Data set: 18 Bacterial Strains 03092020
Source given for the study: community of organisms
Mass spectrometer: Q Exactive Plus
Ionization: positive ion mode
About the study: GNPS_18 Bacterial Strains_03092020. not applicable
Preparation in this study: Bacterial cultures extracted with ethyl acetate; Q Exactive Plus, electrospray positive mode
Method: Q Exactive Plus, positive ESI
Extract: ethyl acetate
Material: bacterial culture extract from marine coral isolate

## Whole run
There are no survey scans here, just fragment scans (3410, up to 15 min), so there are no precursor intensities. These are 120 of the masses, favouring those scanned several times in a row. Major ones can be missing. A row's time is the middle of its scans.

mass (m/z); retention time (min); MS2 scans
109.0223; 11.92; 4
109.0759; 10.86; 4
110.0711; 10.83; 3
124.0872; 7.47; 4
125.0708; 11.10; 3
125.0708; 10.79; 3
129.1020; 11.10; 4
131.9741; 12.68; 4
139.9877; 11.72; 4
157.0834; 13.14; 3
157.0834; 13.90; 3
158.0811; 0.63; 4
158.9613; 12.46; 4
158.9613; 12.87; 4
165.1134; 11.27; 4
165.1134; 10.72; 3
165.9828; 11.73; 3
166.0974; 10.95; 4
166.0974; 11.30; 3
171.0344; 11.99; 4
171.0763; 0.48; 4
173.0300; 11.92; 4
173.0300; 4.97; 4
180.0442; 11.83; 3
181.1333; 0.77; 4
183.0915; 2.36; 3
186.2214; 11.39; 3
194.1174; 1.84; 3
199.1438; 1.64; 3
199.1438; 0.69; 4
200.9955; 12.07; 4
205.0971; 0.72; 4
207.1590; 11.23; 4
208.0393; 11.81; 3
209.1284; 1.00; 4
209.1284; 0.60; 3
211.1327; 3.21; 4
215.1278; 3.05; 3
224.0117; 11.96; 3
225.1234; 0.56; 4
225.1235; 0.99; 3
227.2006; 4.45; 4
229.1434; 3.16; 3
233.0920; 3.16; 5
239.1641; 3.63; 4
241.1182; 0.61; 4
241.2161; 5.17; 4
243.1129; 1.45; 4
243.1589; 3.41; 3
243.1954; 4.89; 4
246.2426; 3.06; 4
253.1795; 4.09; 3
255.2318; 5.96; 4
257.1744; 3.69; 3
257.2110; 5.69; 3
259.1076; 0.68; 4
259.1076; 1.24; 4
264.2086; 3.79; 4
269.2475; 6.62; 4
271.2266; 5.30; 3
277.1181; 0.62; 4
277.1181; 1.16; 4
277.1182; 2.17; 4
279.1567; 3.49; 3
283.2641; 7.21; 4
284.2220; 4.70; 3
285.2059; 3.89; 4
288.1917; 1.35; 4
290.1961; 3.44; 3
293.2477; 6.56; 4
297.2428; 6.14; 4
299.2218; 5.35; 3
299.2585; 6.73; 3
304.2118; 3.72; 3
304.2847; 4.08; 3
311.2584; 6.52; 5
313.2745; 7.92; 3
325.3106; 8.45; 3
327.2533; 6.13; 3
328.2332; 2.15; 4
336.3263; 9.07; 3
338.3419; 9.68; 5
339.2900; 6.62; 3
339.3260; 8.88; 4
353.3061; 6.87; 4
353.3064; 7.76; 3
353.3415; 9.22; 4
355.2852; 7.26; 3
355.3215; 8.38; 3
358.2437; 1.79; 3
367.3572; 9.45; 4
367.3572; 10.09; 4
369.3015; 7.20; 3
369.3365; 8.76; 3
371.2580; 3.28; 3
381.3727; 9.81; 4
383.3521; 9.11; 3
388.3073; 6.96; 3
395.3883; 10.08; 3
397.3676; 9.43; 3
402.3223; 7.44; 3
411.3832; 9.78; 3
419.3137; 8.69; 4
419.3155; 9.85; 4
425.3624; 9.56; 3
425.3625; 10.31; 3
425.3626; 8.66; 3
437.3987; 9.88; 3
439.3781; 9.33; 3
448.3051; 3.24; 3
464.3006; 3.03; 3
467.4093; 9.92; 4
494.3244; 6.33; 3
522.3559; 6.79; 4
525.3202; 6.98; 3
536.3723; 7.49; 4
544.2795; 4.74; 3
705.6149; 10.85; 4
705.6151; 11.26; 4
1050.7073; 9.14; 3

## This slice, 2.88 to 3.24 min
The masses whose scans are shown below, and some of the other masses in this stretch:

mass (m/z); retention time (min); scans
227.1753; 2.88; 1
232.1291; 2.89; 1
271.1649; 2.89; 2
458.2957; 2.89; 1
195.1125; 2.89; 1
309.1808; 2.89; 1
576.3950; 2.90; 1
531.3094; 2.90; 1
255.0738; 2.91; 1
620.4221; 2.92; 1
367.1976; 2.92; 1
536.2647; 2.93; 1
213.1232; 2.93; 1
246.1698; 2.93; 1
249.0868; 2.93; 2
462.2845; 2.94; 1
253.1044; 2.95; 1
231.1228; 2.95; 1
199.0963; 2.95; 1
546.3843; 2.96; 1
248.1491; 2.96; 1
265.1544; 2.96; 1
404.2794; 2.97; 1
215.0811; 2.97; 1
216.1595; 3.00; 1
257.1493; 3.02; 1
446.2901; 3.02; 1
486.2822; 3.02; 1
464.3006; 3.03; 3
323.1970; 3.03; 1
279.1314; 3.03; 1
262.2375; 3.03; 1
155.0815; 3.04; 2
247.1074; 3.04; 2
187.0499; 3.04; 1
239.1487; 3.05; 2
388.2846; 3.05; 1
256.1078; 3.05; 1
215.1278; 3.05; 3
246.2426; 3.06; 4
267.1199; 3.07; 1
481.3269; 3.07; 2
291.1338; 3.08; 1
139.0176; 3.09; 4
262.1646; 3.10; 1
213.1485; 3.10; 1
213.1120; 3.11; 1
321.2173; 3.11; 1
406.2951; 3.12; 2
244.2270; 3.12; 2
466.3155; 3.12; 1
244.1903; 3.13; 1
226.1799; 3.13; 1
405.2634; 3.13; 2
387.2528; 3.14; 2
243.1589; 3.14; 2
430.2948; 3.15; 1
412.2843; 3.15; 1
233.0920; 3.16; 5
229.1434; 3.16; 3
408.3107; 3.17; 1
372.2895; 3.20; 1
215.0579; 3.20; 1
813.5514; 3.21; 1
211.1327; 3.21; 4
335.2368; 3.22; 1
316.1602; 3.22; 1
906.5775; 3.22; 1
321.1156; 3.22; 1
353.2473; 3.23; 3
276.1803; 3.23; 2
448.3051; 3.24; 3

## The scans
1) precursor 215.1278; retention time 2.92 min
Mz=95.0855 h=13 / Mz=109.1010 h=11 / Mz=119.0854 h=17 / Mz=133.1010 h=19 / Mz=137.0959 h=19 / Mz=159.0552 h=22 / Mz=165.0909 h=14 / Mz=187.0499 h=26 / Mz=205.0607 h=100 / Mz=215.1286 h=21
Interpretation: C11H19O4+; most likely C11H18O4 as [M+H]+. No structure assigned. Some main peaks are unassigned, so the spectrum may be mixed.

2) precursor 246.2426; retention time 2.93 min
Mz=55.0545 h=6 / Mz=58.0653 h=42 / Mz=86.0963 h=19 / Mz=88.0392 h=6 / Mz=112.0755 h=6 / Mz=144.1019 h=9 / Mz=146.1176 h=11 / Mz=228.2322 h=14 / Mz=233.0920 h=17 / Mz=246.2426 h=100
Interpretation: Tentative composition C14H32NO2+.
Peak formulas, by exact mass:
55.0545 C4H7+
58.0653 C3H8N+ (loss of C11H24O2)
86.0963 C5H12N+ (loss of C9H20O2)
146.1176 C7H16NO2+ (loss of C7H16)
228.2322 C14H30NO+ (loss of H2O)
246.2426 precursor

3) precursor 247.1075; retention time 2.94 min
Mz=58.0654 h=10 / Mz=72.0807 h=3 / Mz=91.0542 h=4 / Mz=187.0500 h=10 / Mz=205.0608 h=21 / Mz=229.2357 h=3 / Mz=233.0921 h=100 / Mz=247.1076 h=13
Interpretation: [M+H]+ of C13H14N2O3, probably CCn1cc(C(=O)OC)c(=O)c2ccc(C)nc21.
Peak formulas, by exact mass:
58.0654 C3H8N+ (loss of C10H7NO3)
91.0542 C7H7+ (loss of C6H8N2O3)
187.0500 C10H7N2O2+ (loss of C3H8O)
205.0608 C10H9N2O3+ (loss of C3H6)
233.0921 C12H13N2O3+ (loss of CH2)
247.1076 precursor
Chance of each structure for C13H14N2O3 [M+H]+:
CCn1cc(C(=O)OC)c(=O)c2ccc(C)nc21 (0.74)
something else (0.26)

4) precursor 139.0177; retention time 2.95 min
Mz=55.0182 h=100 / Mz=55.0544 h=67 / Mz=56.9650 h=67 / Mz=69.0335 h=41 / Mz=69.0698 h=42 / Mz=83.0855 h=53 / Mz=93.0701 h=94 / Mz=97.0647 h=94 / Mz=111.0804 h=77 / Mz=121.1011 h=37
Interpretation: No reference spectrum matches. No formula scored well. Fragments with one fitting formula: 55.0544 C4H7+.

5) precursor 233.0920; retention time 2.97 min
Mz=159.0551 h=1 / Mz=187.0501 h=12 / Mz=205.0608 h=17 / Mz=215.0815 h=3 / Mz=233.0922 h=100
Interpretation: nalidixic acid, CCn1cc(C(=O)O)c(=O)c2ccc(C)nc21; C12H12N2O3, [M+H]+. No standard was run. Class: Diazanaphthalenes.
Peak formulas, by exact mass:
159.0551 C9H7N2O+ (loss of C3H6O2)
187.0501 C10H7N2O2+ (loss of C2H6O)
205.0608 C10H9N2O3+ (loss of C2H4)
215.0815 C12H11N2O2+ (loss of H2O)
233.0922 precursor
Chance of each structure for C12H12N2O3 [M+H]+:
nalidixic acid, CCn1cc(C(=O)O)c(=O)c2ccc(C)nc21 (0.93)
something else (0.07)

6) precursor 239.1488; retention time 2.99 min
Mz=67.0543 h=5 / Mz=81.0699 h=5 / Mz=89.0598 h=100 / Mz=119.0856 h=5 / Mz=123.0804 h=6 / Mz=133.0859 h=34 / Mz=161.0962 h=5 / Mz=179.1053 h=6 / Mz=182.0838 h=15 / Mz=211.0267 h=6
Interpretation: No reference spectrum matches. Candidate ion formulas, none certain: C10H23O6+ 0.26. Fragments with one fitting formula: 89.0598 C4H9O2+. Commonly read as 89.0598 (polyethylene glycol unit), though other structures fit.

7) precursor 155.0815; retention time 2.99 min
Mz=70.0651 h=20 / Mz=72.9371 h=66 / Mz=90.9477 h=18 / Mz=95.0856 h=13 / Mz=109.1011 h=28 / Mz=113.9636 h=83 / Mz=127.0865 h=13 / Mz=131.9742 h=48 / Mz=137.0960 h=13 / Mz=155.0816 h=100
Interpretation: Ion formula C7H11N2O2+; adduct and structure open. Some main peaks are unassigned, so the spectrum may be mixed.

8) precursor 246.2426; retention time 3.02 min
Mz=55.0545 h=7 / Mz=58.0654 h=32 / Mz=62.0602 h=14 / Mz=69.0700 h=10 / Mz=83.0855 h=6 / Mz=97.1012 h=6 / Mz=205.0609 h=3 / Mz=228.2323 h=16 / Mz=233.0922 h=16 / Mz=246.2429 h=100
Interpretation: C14H32NO2+; most likely C14H31NO2 as [M+H]+. No structure assigned.
Peak formulas, by exact mass:
55.0545 C4H7+
58.0654 C3H8N+ (loss of C11H24O2)
62.0602 C2H8NO+ (loss of C12H24O)
69.0700 C5H9+
83.0855 C6H11+
97.1012 C7H13+
228.2323 C14H30NO+ (loss of H2O)
246.2429 precursor
Chance of each structure for C14H31NO2 [M+H]+:
2-hydroxy-N,N-dimethyldodecan-1-amine oxide, CCCCCCCCCCC(O)C[N+](C)(C)[O-] (0.11)
something else (0.89)

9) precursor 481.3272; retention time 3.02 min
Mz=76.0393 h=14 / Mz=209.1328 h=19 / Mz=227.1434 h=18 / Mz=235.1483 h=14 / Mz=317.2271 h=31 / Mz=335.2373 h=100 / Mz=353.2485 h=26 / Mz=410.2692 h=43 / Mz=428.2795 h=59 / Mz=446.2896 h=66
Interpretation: C26H45N2O6+; most likely C26H41NO6 as [M+NH4]+. No structure assigned. Class: Steroids and steroid derivatives.
Peak formulas, by exact mass:
76.0393 C2H6NO2+
209.1328 C16H17+
227.1434 C16H19O+
235.1483 C18H19+
317.2271 C24H29+
335.2373 C24H31O+
353.2485 C24H33O2+
410.2692 C26H36NO3+
428.2795 C26H38NO4+ (loss of 2 H2O + NH3)
446.2896 C26H40NO5+ (loss of H2O + NH3)
Chance of each structure for C26H41NO6 [M+NH4]+:
7-oxo-glycodeoxycholate, CC(CCC(=O)NCC(=O)O)C1CCC2C3C(=O)CC4CC(O)CCC4(C)C3CC(O)C12C (0.28)
something else (0.72)

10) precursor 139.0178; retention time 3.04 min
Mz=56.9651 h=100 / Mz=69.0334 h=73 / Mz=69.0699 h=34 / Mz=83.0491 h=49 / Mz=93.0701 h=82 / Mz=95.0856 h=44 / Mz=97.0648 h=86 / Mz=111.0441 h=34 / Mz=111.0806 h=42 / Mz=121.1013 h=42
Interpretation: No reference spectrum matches. No formula scored well.

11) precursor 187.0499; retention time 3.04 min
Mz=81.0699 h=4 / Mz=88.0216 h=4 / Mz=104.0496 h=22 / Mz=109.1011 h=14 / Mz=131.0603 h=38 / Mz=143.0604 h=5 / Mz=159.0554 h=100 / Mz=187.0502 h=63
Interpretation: Ion formula C10H7N2O2+; adduct and structure open. May be an in-source fragment.
Peak formulas, by exact mass:
104.0496 C7H6N+ (loss of C3HNO2)
131.0603 C8H7N2+ (loss of C2O2)
143.0604 C9H7N2+ (loss of CO2)
159.0554 C9H7N2O+ (loss of CO)
187.0502 precursor

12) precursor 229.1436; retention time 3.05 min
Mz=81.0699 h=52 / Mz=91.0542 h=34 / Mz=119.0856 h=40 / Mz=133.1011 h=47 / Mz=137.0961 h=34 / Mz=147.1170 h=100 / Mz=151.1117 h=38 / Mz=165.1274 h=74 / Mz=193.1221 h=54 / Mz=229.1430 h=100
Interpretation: Level 3: C12H20O4 | [M+H]+ | FA 12:2;O2 or isomer. Class: fatty acid.
Peak formulas, by exact mass:
81.0699 C6H9+ (loss of C6H12O4)
91.0542 C7H7+
119.0856 C9H11+
133.1011 C10H13+
147.1170 C11H15+
165.1274 C11H17O+ (loss of CH2O2 + H2O)
193.1221 C12H17O2+ (loss of 2 H2O)
229.1430 precursor

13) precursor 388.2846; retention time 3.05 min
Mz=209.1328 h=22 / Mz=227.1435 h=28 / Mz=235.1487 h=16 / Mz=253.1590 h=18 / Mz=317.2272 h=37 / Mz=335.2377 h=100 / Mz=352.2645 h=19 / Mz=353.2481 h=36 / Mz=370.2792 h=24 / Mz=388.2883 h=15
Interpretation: Ion formula C24H38NO3+; adduct and structure open. Class: Steroids and steroid derivatives.
Peak formulas, by exact mass:
209.1328 C16H17+
227.1435 C16H19O+ (loss of C8H19NO2)
317.2272 C24H29+
335.2377 C24H31O+ (loss of 2 H2O + NH3)
352.2645 C24H34NO+ (loss of 2 H2O)
353.2481 C24H33O2+ (loss of H2O + NH3)
388.2883 precursor

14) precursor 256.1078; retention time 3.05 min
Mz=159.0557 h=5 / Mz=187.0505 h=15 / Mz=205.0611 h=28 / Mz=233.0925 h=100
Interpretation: Tentative composition C14H14N3O2+. Another ion of the same compound would help confirm this. Some main peaks are unassigned, so the spectrum may be mixed.

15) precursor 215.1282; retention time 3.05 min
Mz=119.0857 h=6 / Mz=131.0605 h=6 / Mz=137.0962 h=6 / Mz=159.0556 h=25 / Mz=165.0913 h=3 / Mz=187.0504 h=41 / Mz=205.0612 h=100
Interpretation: Ion formula C11H19O4+; adduct and structure open. A better scan would help confirm this. Some main peaks are unassigned, so the spectrum may be mixed.

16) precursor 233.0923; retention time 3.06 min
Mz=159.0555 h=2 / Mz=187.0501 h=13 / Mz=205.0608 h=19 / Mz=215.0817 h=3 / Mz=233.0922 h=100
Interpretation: nalidixic acid, CCn1cc(C(=O)O)c(=O)c2ccc(C)nc21; C12H12N2O3, [M+H]+. No standard was run. Class: Diazanaphthalenes.
Peak formulas, by exact mass:
159.0555 C9H7N2O+ (loss of C3H6O2)
187.0501 C10H7N2O2+ (loss of C2H6O)
205.0608 C10H9N2O3+ (loss of C2H4)
215.0817 C12H11N2O2+ (loss of H2O)
233.0922 precursor
Chance of each structure for C12H12N2O3 [M+H]+:
nalidixic acid, CCn1cc(C(=O)O)c(=O)c2ccc(C)nc21 (0.93)
something else (0.07)

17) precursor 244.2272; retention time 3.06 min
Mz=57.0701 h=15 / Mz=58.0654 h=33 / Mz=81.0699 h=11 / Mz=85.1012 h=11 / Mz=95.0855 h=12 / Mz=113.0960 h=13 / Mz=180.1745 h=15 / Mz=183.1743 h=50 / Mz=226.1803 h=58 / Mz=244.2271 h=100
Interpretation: Ion formula C14H30NO2+; adduct and structure open.
Peak formulas, by exact mass:
57.0701 C4H9+ (loss of C10H21NO2)
58.0654 C3H8N+ (loss of C11H22O2)
81.0699 C6H9+
85.1012 C6H13+ (loss of C8H17NO2)
95.0855 C7H11+
113.0960 C7H13O+ (loss of C7H17NO)
180.1745 C12H22N+
183.1743 C12H23O+ (loss of C2H7NO)
244.2271 precursor

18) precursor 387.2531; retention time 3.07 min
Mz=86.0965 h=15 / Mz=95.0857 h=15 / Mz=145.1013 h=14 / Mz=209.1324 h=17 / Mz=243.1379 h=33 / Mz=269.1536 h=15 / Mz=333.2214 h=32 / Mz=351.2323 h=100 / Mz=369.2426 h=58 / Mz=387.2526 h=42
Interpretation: Formula only (level 4): ion C24H35O4+; adduct uncertain.
Peak formulas, by exact mass:
95.0857 C7H11+
145.1013 C11H13+
209.1324 C16H17+ (loss of C8H18O4)
243.1379 C16H19O2+ (loss of C8H16O2)
269.1536 C18H21O2+ (loss of C6H14O2)
333.2214 C24H29O+ (loss of 3 H2O)
351.2323 C24H31O2+ (loss of 2 H2O)
369.2426 C24H33O3+ (loss of H2O)
387.2526 precursor

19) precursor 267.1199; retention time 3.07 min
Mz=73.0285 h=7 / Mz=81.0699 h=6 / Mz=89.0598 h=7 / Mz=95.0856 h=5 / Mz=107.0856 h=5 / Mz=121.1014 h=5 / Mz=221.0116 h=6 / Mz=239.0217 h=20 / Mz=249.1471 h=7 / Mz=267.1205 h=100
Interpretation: C12H20NaO5+; most likely C12H20O5 as [M+Na]+. No structure assigned. Another ion of the same compound would help confirm this.
Peak formulas, by exact mass:
73.0285 C3H5O2+ (loss of C9H15NaO3)
81.0699 C6H9+ (loss of C6H11NaO5)
89.0598 C4H9O2+ (loss of C8H11NaO3)
95.0856 C7H11+ (loss of C5H9NaO5)
107.0856 C8H11+ (loss of C4H9NaO5)
267.1205 precursor

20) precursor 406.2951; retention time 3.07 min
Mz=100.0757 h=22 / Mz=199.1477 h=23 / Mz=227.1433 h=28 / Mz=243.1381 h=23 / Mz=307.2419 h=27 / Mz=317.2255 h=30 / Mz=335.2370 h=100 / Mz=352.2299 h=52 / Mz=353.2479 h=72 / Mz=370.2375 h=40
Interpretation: C24H40NO4+; most likely C24H39NO4 as [M+H]+. No structure assigned. Class: Steroids and steroid derivatives.
Peak formulas, by exact mass:
100.0757 C5H10NO+
199.1477 C15H19+
307.2419 C23H31+
317.2255 C24H29+
335.2370 C24H31O+
353.2479 C24H33O2+ (loss of 2 H2O + NH3)
Chance of each structure for C24H39NO4 [M+H]+:
CC(CCC(N)=O)C1CCC2C3C(=O)CC4CC(O)CCC4(C)C3CC(O)C12C (in silico) (0.15)
something else (0.85)

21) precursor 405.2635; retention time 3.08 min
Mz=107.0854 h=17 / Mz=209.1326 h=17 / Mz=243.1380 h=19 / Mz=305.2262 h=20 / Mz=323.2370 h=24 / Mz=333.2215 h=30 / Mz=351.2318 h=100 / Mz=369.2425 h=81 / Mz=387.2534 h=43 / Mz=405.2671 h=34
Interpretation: C24H37O5+; most likely C24H36O5 as [M+H]+. No structure assigned. Class: Steroids and steroid derivatives.
Peak formulas, by exact mass:
107.0854 C8H11+
209.1326 C16H17+
243.1380 C16H19O2+ (loss of C8H18O3)
305.2262 C23H29+
323.2370 C23H31O+
333.2215 C24H29O+
351.2318 C24H31O2+ (loss of 3 H2O)
369.2425 C24H33O3+ (loss of 2 H2O)
387.2534 C24H35O4+ (loss of H2O)
405.2671 precursor
Chance of each structure for C24H36O5 [M+H]+:
12alpha-hydroxy-3,7-diketocholanic acid, CC(CCC(=O)O)C1CCC2C3C(=O)CC4CC(=O)CCC4(C)C3CC(O)C12C (0.15)
3alpha,12alpha-Dihydroxy-6-oxo-5beta-chol-7-en-24-oic Acid, CC(CCC(=O)O)C1CCC2C3=CC(=O)C4CC(O)CCC4(C)C3CC(O)C21C (0.09)
6,7-diketolithocholic acid, CC(CCC(=O)O)C1CCC2C3C(=O)C(=O)C4CC(O)CCC4(C)C3CCC12C (0.04)
3alpha-Hydroxy-1,7-dioxo-5beta-cholan-24-oic Acid, CC(CCC(=O)O)C1CCC2C3C(=O)CC4CC(O)CC(=O)C4(C)C3CCC12C (0.04)
2beta,3beta-Dihydroxy-6-oxo-5alpha-chol-7-en-24-oic acid, CC(CCC(=O)O)C1CCC2C3=CC(=O)C4CC(O)C(O)CC4(C)C3CCC21C (0.03)
something else (0.65)

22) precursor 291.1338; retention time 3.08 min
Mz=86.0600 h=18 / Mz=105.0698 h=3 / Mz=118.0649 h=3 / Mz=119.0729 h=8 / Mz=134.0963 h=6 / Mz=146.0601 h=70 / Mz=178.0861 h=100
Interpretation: C15H19N2O4+; most likely C15H18N2O4 as [M+H]+. No structure assigned. Class: Carboxylic acids and derivatives.
Peak formulas, by exact mass:
86.0600 C4H8NO+
134.0963 C9H12N+ (loss of C6H7NO4)
146.0601 C9H8NO+ (loss of C6H11NO3)
178.0861 C10H12NO2+ (loss of C5H7NO2)

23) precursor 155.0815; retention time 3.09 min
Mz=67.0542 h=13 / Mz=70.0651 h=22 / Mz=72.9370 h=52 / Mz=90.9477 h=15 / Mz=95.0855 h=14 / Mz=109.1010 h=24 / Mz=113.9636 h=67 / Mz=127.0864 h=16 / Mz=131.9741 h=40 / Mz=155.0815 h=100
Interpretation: Ion formula C7H11N2O2+; adduct and structure open. Some main peaks are unassigned, so the spectrum may be mixed.

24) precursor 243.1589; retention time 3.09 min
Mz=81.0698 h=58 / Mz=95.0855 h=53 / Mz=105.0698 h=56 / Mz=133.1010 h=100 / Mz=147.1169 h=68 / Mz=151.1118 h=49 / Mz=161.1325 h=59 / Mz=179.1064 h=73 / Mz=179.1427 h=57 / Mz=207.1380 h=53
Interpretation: Ion formula C13H23O4+; adduct and structure open.
Peak formulas, by exact mass:
81.0698 C6H9+ (loss of C7H14O4)
95.0855 C7H11+ (loss of C6H12O4)
105.0698 C8H9+
133.1010 C10H13+
147.1169 C11H15+
151.1118 C10H15O+ (loss of C3H8O3)
161.1325 C12H17+
179.1064 C11H15O2+
179.1427 C12H19O+ (loss of CH2O2 + H2O)
207.1380 C13H19O2+ (loss of 2 H2O)

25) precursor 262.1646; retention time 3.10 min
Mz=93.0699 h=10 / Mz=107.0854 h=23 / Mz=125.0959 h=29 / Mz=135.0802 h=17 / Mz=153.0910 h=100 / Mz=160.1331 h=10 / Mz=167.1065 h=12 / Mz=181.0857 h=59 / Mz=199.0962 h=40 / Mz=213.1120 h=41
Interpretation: Comes out with scan 19, and together they fit one molecule, C12H20O5, as [M+Na]+ there and [M+NH4]+ here. That would make the ion C12H24NO5+.
Peak formulas, by exact mass:
93.0699 C7H9+
107.0854 C8H11+
125.0959 C8H13O+ (loss of C4H11NO4)
135.0802 C9H11O+
153.0910 C9H13O2+
160.1331 C8H18NO2+ (loss of C4H6O3)
167.1065 C10H15O2+
181.0857 C10H13O3+
199.0962 C10H15O4+
213.1120 C11H17O4+
Chance of each structure for C12H20O5 [M+NH4]+:
dimethyl 4-oxodecanedioate, COC(=O)CCCCCC(=O)CCC(=O)OC (0.42)
dimethyl 5-oxodecanedioate, COC(=O)CCCCC(=O)CCCC(=O)OC (0.04)
something else (0.54)

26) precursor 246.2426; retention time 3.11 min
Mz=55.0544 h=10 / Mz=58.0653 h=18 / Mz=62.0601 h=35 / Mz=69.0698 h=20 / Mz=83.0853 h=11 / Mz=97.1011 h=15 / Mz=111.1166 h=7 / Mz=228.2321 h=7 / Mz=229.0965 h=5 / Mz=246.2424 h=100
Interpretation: C14H32NO2+; most likely C14H31NO2 as [M+H]+. No structure assigned.
Peak formulas, by exact mass:
55.0544 C4H7+
58.0653 C3H8N+ (loss of C11H24O2)
62.0601 C2H8NO+ (loss of C12H24O)
69.0698 C5H9+
83.0853 C6H11+
97.1011 C7H13+
111.1166 C8H15+
228.2321 C14H30NO+ (loss of H2O)
246.2424 precursor

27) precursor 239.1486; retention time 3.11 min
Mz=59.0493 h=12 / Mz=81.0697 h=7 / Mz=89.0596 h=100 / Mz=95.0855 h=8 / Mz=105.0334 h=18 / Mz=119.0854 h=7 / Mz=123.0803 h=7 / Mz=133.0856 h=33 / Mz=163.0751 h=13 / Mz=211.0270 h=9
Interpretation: C10H23O6+; most likely C10H22O6 as [M+H]+. No structure assigned. A better scan would help confirm this.
Peak formulas, by exact mass:
59.0493 C3H7O+ (loss of C7H16O5)
81.0697 C6H9+
89.0596 C4H9O2+ (loss of C6H14O4)
95.0855 C7H11+
105.0334 C7H5O+
119.0854 C9H11+
123.0803 C8H11O+
133.0856 C6H13O3+ (loss of C4H10O3)
Chance of each structure for C10H22O6 [M+H]+:
pentaethylene glycol, OCCOCCOCCOCCOCCO (0.35)
4-[2-[2-(2-hydroxyethoxy)ethoxy]ethoxy]butane-1,3-diol, OCCOCCOCCOCC(O)CCO (0.03)
something else (0.62)

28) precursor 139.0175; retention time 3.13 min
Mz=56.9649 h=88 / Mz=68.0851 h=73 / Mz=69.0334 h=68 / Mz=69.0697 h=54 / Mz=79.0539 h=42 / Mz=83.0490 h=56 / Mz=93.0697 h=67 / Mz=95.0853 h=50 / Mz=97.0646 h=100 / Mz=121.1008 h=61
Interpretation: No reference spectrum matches. No formula scored well.

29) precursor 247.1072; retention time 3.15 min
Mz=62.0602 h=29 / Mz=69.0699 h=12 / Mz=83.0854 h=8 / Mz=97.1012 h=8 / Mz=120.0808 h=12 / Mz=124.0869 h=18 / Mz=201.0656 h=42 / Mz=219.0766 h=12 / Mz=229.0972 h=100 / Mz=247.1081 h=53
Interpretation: Ion C13H15N2O3+; neutral C13H14N2O3, RDBE 8; structure open.
Peak formulas, by exact mass:
62.0602 C2H8NO+ (loss of C11H7NO2)
69.0699 C5H9+ (loss of C8H6N2O3)
83.0854 C6H11+ (loss of C7H4N2O3)
120.0808 C8H10N+ (loss of C5H5NO3)
201.0656 C11H9N2O2+ (loss of C2H6O)
219.0766 C11H11N2O3+ (loss of C2H4)
229.0972 C13H13N2O2+ (loss of H2O)
247.1081 precursor

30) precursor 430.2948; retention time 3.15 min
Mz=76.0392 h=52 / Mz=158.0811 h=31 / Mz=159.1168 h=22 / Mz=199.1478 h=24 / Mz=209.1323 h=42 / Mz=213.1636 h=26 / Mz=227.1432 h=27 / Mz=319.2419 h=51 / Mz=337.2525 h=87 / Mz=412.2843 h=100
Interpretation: glycocholic acid, C26H43NO6, [M+H-2H2O]+, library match (level 2). SMILES CC(CCC(O)=NCC(=O)O)C1CCC2C3C(O)CC4CC(O)CCC4(C)C3CC(O)C12C. Belongs to Lipids and lipid-like molecules / Steroids and steroid derivatives.
Peak formulas, by exact mass:
76.0392 C2H6NO2+
158.0811 C7H12NO3+ from *C(C)CCC(O)=NCC(=O)O
159.1168 C12H15+
199.1478 C15H19+
209.1323 C16H17+
213.1636 C16H21+
227.1432 C16H19O+
319.2419 C24H31+
337.2525 C24H33O+ (loss of C2H7NO3)
412.2843 C26H38NO3+ (loss of H2O)

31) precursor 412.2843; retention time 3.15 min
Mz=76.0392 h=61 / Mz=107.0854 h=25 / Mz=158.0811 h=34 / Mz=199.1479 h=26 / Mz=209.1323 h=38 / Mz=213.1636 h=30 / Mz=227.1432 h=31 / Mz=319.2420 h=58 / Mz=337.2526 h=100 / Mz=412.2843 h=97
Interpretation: C26H38NO3+; most likely C26H41NO5 as [M+H-2H2O]+. No structure assigned. Class: Steroids and steroid derivatives.
Peak formulas, by exact mass:
76.0392 C2H6NO2+
107.0854 C8H11+
158.0811 C7H12NO3+
199.1479 C15H19+
209.1323 C16H17+
213.1636 C16H21+ (loss of C10H17NO3)
227.1432 C16H19O+ (loss of C10H19NO2)
319.2420 C24H31+ (loss of C2H7NO3)
337.2526 C24H33O+ (loss of C2H5NO2)
412.2843 precursor

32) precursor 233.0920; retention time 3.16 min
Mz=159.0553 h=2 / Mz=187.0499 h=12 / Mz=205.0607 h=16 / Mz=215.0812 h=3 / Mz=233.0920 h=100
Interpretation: nalidixic acid, CCn1cc(C(=O)O)c(=O)c2ccc(C)nc21; C12H12N2O3, [M+H]+. No standard was run. Class: Diazanaphthalenes.
Peak formulas, by exact mass:
159.0553 C9H7N2O+ (loss of C3H6O2)
187.0499 C10H7N2O2+ (loss of C2H6O)
205.0607 C10H9N2O3+ (loss of C2H4)
215.0812 C12H11N2O2+ (loss of H2O)
233.0920 precursor
Chance of each structure for C12H12N2O3 [M+H]+:
nalidixic acid, CCn1cc(C(=O)O)c(=O)c2ccc(C)nc21 (0.93)
something else (0.07)

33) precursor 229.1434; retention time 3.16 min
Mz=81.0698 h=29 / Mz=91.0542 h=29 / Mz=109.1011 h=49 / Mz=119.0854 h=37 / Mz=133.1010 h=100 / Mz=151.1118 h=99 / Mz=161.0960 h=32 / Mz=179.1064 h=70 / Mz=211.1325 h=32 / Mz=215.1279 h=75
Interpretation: C12H21O4+; most likely C12H20O4 as [M+H]+. No structure assigned.
Peak formulas, by exact mass:
81.0698 C6H9+ (loss of C6H12O4)
91.0542 C7H7+
109.1011 C8H13+ (loss of C4H8O4)
119.0854 C9H11+
133.1010 C10H13+
151.1118 C10H15O+ (loss of C2H6O3)
161.0960 C11H13O+
179.1064 C11H15O2+
211.1325 C12H19O3+ (loss of H2O)
215.1279 C11H19O4+ (loss of CH2)

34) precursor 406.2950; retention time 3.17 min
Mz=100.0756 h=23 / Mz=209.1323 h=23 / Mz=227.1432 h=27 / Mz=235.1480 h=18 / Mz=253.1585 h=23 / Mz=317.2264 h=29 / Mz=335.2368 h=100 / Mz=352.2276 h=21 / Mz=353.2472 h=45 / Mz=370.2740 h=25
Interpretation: C24H40NO4+; most likely C24H39NO4 as [M+H]+. No structure assigned. Class: Steroids and steroid derivatives.
Peak formulas, by exact mass:
100.0756 C5H10NO+
209.1323 C16H17+
317.2264 C24H29+
335.2368 C24H31O+
353.2472 C24H33O2+ (loss of 2 H2O + NH3)
370.2740 C24H36NO2+ (loss of 2 H2O)
Chance of each structure for C24H39NO4 [M+H]+:
CC(CCC(N)=O)C1CCC2C3C(=O)CC4CC(O)CCC4(C)C3CC(O)C12C (in silico) (0.15)
something else (0.85)

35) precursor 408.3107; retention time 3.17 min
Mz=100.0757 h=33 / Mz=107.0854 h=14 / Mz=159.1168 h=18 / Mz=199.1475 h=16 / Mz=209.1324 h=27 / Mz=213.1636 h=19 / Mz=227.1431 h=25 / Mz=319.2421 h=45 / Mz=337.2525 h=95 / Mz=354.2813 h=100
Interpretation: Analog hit: glycocholic acid | CC(CCC(O)=NCC(=O)O)C1CCC2C3C(O)CC4CC(O)CCC4(C)C3CC(O)C12C | [M+H]+ | delta -58.0055 | -C2H2O2. Formula C24H41NO4, [M+H]+. The scaffold is a hypothesis.
Peak formulas, by exact mass:
100.0757 C5H10NO+
107.0854 C8H11+
159.1168 C12H15+
199.1475 C15H19+
209.1324 C16H17+
213.1636 C16H21+
319.2421 C24H31+
337.2525 C24H33O+
354.2813 C24H36NO+ (loss of 3 H2O)

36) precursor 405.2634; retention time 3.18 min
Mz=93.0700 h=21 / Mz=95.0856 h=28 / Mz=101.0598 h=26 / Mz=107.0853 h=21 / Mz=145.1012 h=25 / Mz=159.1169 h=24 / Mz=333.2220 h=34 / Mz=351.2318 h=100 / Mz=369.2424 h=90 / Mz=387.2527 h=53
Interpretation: C24H37O5+; most likely C24H36O5 as [M+H]+. No structure assigned. Class: Steroids and steroid derivatives.
Peak formulas, by exact mass:
93.0700 C7H9+
95.0856 C7H11+
101.0598 C5H9O2+
107.0853 C8H11+
145.1012 C11H13+
159.1169 C12H15+
333.2220 C24H29O+
351.2318 C24H31O2+ (loss of 3 H2O)
369.2424 C24H33O3+ (loss of 2 H2O)
387.2527 C24H35O4+ (loss of H2O)
Chance of each structure for C24H36O5 [M+H]+:
12alpha-hydroxy-3,7-diketocholanic acid, CC(CCC(=O)O)C1CCC2C3C(=O)CC4CC(=O)CCC4(C)C3CC(O)C12C (0.15)
3alpha,12alpha-Dihydroxy-6-oxo-5beta-chol-7-en-24-oic Acid, CC(CCC(=O)O)C1CCC2C3=CC(=O)C4CC(O)CCC4(C)C3CC(O)C21C (0.09)
6,7-diketolithocholic acid, CC(CCC(=O)O)C1CCC2C3C(=O)C(=O)C4CC(O)CCC4(C)C3CCC12C (0.04)
3alpha-Hydroxy-1,7-dioxo-5beta-cholan-24-oic Acid, CC(CCC(=O)O)C1CCC2C3C(=O)CC4CC(O)CC(=O)C4(C)C3CCC12C (0.04)
2beta,3beta-Dihydroxy-6-oxo-5alpha-chol-7-en-24-oic acid, CC(CCC(=O)O)C1CCC2C3=CC(=O)C4CC(O)C(O)CC4(C)C3CCC21C (0.03)
something else (0.65)

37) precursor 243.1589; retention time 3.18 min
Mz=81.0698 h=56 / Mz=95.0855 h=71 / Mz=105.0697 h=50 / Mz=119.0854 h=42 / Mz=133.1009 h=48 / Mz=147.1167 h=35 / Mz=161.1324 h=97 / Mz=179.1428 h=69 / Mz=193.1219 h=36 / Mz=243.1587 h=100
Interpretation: C13H23O4+; most likely C13H22O4 as [M+H]+. No structure assigned. Class: Fatty Acyls.
Peak formulas, by exact mass:
81.0698 C6H9+ (loss of C7H14O4)
95.0855 C7H11+ (loss of C6H12O4)
105.0697 C8H9+
119.0854 C9H11+
133.1009 C10H13+
147.1167 C11H15+
161.1324 C12H17+
179.1428 C12H19O+ (loss of CH2O2 + H2O)
193.1219 C12H17O2+
243.1587 precursor

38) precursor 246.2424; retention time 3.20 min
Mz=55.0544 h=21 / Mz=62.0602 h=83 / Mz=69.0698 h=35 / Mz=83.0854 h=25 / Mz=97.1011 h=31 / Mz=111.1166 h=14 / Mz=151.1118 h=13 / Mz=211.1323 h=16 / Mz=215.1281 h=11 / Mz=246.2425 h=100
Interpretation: C14H32NO2+; most likely C14H31NO2 as [M+H]+. No structure assigned.
Peak formulas, by exact mass:
55.0544 C4H7+
62.0602 C2H8NO+ (loss of C12H24O)
69.0698 C5H9+
83.0854 C6H11+
97.1011 C7H13+
111.1166 C8H15+
246.2425 precursor

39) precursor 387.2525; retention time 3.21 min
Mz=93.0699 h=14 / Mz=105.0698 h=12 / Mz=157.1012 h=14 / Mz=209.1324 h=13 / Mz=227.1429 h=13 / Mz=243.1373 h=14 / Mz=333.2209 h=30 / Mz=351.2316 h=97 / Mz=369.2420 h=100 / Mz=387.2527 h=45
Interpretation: Comes out with scan 21, and together they fit one molecule, C24H36O5, as [M+H]+ there and [M+H-H2O]+ here. That would make the ion C24H35O4+.
Peak formulas, by exact mass:
93.0699 C7H9+
105.0698 C8H9+
157.1012 C12H13+
209.1324 C16H17+ (loss of C8H18O4)
227.1429 C16H19O+ (loss of C8H16O3)
243.1373 C16H19O2+ (loss of C8H16O2)
333.2209 C24H29O+ (loss of 3 H2O)
351.2316 C24H31O2+ (loss of 2 H2O)
369.2420 C24H33O3+ (loss of H2O)
387.2527 precursor

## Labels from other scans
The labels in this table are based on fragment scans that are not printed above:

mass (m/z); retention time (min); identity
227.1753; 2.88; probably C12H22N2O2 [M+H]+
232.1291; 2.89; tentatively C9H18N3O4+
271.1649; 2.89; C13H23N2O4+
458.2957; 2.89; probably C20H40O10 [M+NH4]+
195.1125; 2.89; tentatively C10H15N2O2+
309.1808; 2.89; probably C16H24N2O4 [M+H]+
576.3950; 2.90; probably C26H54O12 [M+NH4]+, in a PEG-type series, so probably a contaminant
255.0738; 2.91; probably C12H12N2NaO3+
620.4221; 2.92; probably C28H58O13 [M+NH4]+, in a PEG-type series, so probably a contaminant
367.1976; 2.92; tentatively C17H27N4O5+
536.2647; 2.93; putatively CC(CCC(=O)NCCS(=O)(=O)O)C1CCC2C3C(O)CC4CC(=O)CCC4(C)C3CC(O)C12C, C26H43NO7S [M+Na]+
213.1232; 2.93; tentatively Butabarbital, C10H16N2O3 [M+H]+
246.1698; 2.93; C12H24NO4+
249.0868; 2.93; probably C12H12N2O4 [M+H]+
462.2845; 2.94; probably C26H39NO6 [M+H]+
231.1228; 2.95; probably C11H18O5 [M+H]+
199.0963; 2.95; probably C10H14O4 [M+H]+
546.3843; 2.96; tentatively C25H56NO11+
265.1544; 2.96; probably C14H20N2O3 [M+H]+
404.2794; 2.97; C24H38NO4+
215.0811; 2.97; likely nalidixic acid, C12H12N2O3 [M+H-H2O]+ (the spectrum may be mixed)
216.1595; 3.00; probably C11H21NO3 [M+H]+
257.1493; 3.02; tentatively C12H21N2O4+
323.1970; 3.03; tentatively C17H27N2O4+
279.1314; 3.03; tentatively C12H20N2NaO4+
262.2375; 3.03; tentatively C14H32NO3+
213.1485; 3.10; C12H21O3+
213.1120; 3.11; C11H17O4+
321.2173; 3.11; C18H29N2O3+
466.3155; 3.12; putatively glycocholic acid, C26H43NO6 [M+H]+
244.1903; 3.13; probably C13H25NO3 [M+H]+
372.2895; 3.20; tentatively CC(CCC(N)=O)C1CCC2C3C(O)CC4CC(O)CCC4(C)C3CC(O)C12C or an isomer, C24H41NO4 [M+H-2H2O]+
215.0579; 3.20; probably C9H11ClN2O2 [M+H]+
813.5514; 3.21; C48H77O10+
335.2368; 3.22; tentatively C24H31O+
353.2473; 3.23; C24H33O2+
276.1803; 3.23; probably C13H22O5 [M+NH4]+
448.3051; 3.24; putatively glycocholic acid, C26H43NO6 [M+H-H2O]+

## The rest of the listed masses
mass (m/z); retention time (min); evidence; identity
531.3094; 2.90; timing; probably [M+NH4]+ of the molecule that gives 536.2647 (C26H43NO7S)
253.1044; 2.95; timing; probably [M+Na]+ of the molecule that gives 231.1228 (C11H18O5)
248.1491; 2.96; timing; probably [M+NH4]+ of the molecule that gives 231.1228 (C11H18O5)
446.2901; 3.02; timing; probably [M+H-H2O]+ of the molecule that gives 481.3269 (C26H41NO6)
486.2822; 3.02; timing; probably [M+Na]+ of the molecule that gives 481.3269 (C26H41NO6)
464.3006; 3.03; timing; probably [M+H]+ of the molecule that gives 481.3269 (C26H41NO6)
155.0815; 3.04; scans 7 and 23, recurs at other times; probably C7H11N2O2+ (the spectrum may be mixed) (perhaps background, or a peak's tail)
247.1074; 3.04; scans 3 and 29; likely CCn1cc(C(=O)OC)c(=O)c2ccc(C)nc21, C13H14N2O3 [M+H]+
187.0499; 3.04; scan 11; C10H7N2O2+
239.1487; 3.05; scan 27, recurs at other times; probably C10H22O6 [M+H]+ (perhaps background, or a peak's tail)
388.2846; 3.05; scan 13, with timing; probably [M+H-H2O]+ of the molecule that gives 406.2951 (C24H39NO4)
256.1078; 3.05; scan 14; tentatively C14H14N3O2+ (the spectrum may be mixed)
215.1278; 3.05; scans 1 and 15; probably C11H18O4 [M+H]+ (the spectrum may be mixed)
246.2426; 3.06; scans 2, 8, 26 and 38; probably C14H31NO2 [M+H]+
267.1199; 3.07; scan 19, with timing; probably [M+Na]+ of the molecule that gives 262.1646 (C12H20O5)
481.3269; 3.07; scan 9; probably C26H41NO6 [M+NH4]+
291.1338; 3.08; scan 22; probably C15H18N2O4 [M+H]+
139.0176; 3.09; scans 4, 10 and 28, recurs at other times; unlabelled (perhaps background, or a peak's tail)
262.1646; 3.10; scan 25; probably C12H20O5 [M+NH4]+
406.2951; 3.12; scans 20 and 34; probably C24H39NO4 [M+H]+
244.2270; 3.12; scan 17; C14H30NO2+
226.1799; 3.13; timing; probably [M+H-H2O]+ of the molecule that gives 244.1903 (C13H25NO3)
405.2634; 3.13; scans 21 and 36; probably C24H36O5 [M+H]+
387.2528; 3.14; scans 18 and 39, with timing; probably [M+H-H2O]+ of the molecule that gives 405.2634 (C24H36O5)
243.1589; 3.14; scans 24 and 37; probably C13H22O4 [M+H]+
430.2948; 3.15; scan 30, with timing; probably [M+H-2H2O]+ of the molecule that gives 466.3155 (putatively glycocholic acid)
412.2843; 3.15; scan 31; probably C26H41NO5 [M+H-2H2O]+
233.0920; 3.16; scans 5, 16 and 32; nalidixic acid, C12H12N2O3 [M+H]+
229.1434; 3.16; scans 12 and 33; tentatively FA 12:2;O2 or an isomer, C12H20O4 [M+H]+
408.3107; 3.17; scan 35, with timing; probably [M+H]+ of the molecule that gives 372.2895 (C24H41NO4)
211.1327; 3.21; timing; probably [M+H-H2O]+ of the molecule that gives 229.1434 (tentatively FA 12:2;O2 or an isomer)
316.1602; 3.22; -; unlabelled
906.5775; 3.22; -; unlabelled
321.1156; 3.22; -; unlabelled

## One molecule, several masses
- At 2.93 min, 2 masses probably come from one molecule, putatively CC(CCC(=O)NCCS(=O)(=O)O)C1CCC2C3C(O)CC4CC(=O)CCC4(C)C3CC(O)C12C (C26H43NO7S): 536.2647 [M+Na]+ and 531.3094 [M+NH4]+.
- At 2.95 min, 3 masses probably come from one molecule, C11H18O5: 231.1228 [M+H]+, 253.1044 [M+Na]+ and 248.1491 [M+NH4]+.
- At 3.07 min, 4 masses probably come from one molecule, C26H41NO6: 481.3269 [M+NH4]+, 464.3006 [M+H]+, 486.2822 [M+Na]+ and 446.2901 [M+H-H2O]+.
- At 3.10 min, 2 masses probably come from one molecule, C12H20O5: 262.1646 [M+NH4]+ and 267.1199 [M+Na]+.
- At 3.12 min, 2 masses probably come from one molecule, C24H39NO4: 406.2951 [M+H]+ and 388.2846 [M+H-H2O]+.
- At 3.12 min, 2 masses probably come from one molecule, putatively glycocholic acid (C26H43NO6): 466.3155 [M+H]+ and 430.2948 [M+H-2H2O]+.
- At 3.13 min, 2 masses probably come from one molecule, C13H25NO3: 244.1903 [M+H]+ and 226.1799 [M+H-H2O]+.
- At 3.13 min, 2 masses probably come from one molecule, C24H36O5: 405.2634 [M+H]+ and 387.2528 [M+H-H2O]+.
- At 3.16 min, 2 masses probably come from one molecule, tentatively FA 12:2;O2 or an isomer (C12H20O4): 229.1434 [M+H]+ and 211.1327 [M+H-H2O]+.
- At 3.20 min, 2 masses probably come from one molecule, tentatively CC(CCC(N)=O)C1CCC2C3C(O)CC4CC(O)CCC4(C)C3CC(O)C12C or an isomer (C24H41NO4): 372.2895 [M+H-2H2O]+ and 408.3107 [M+H]+.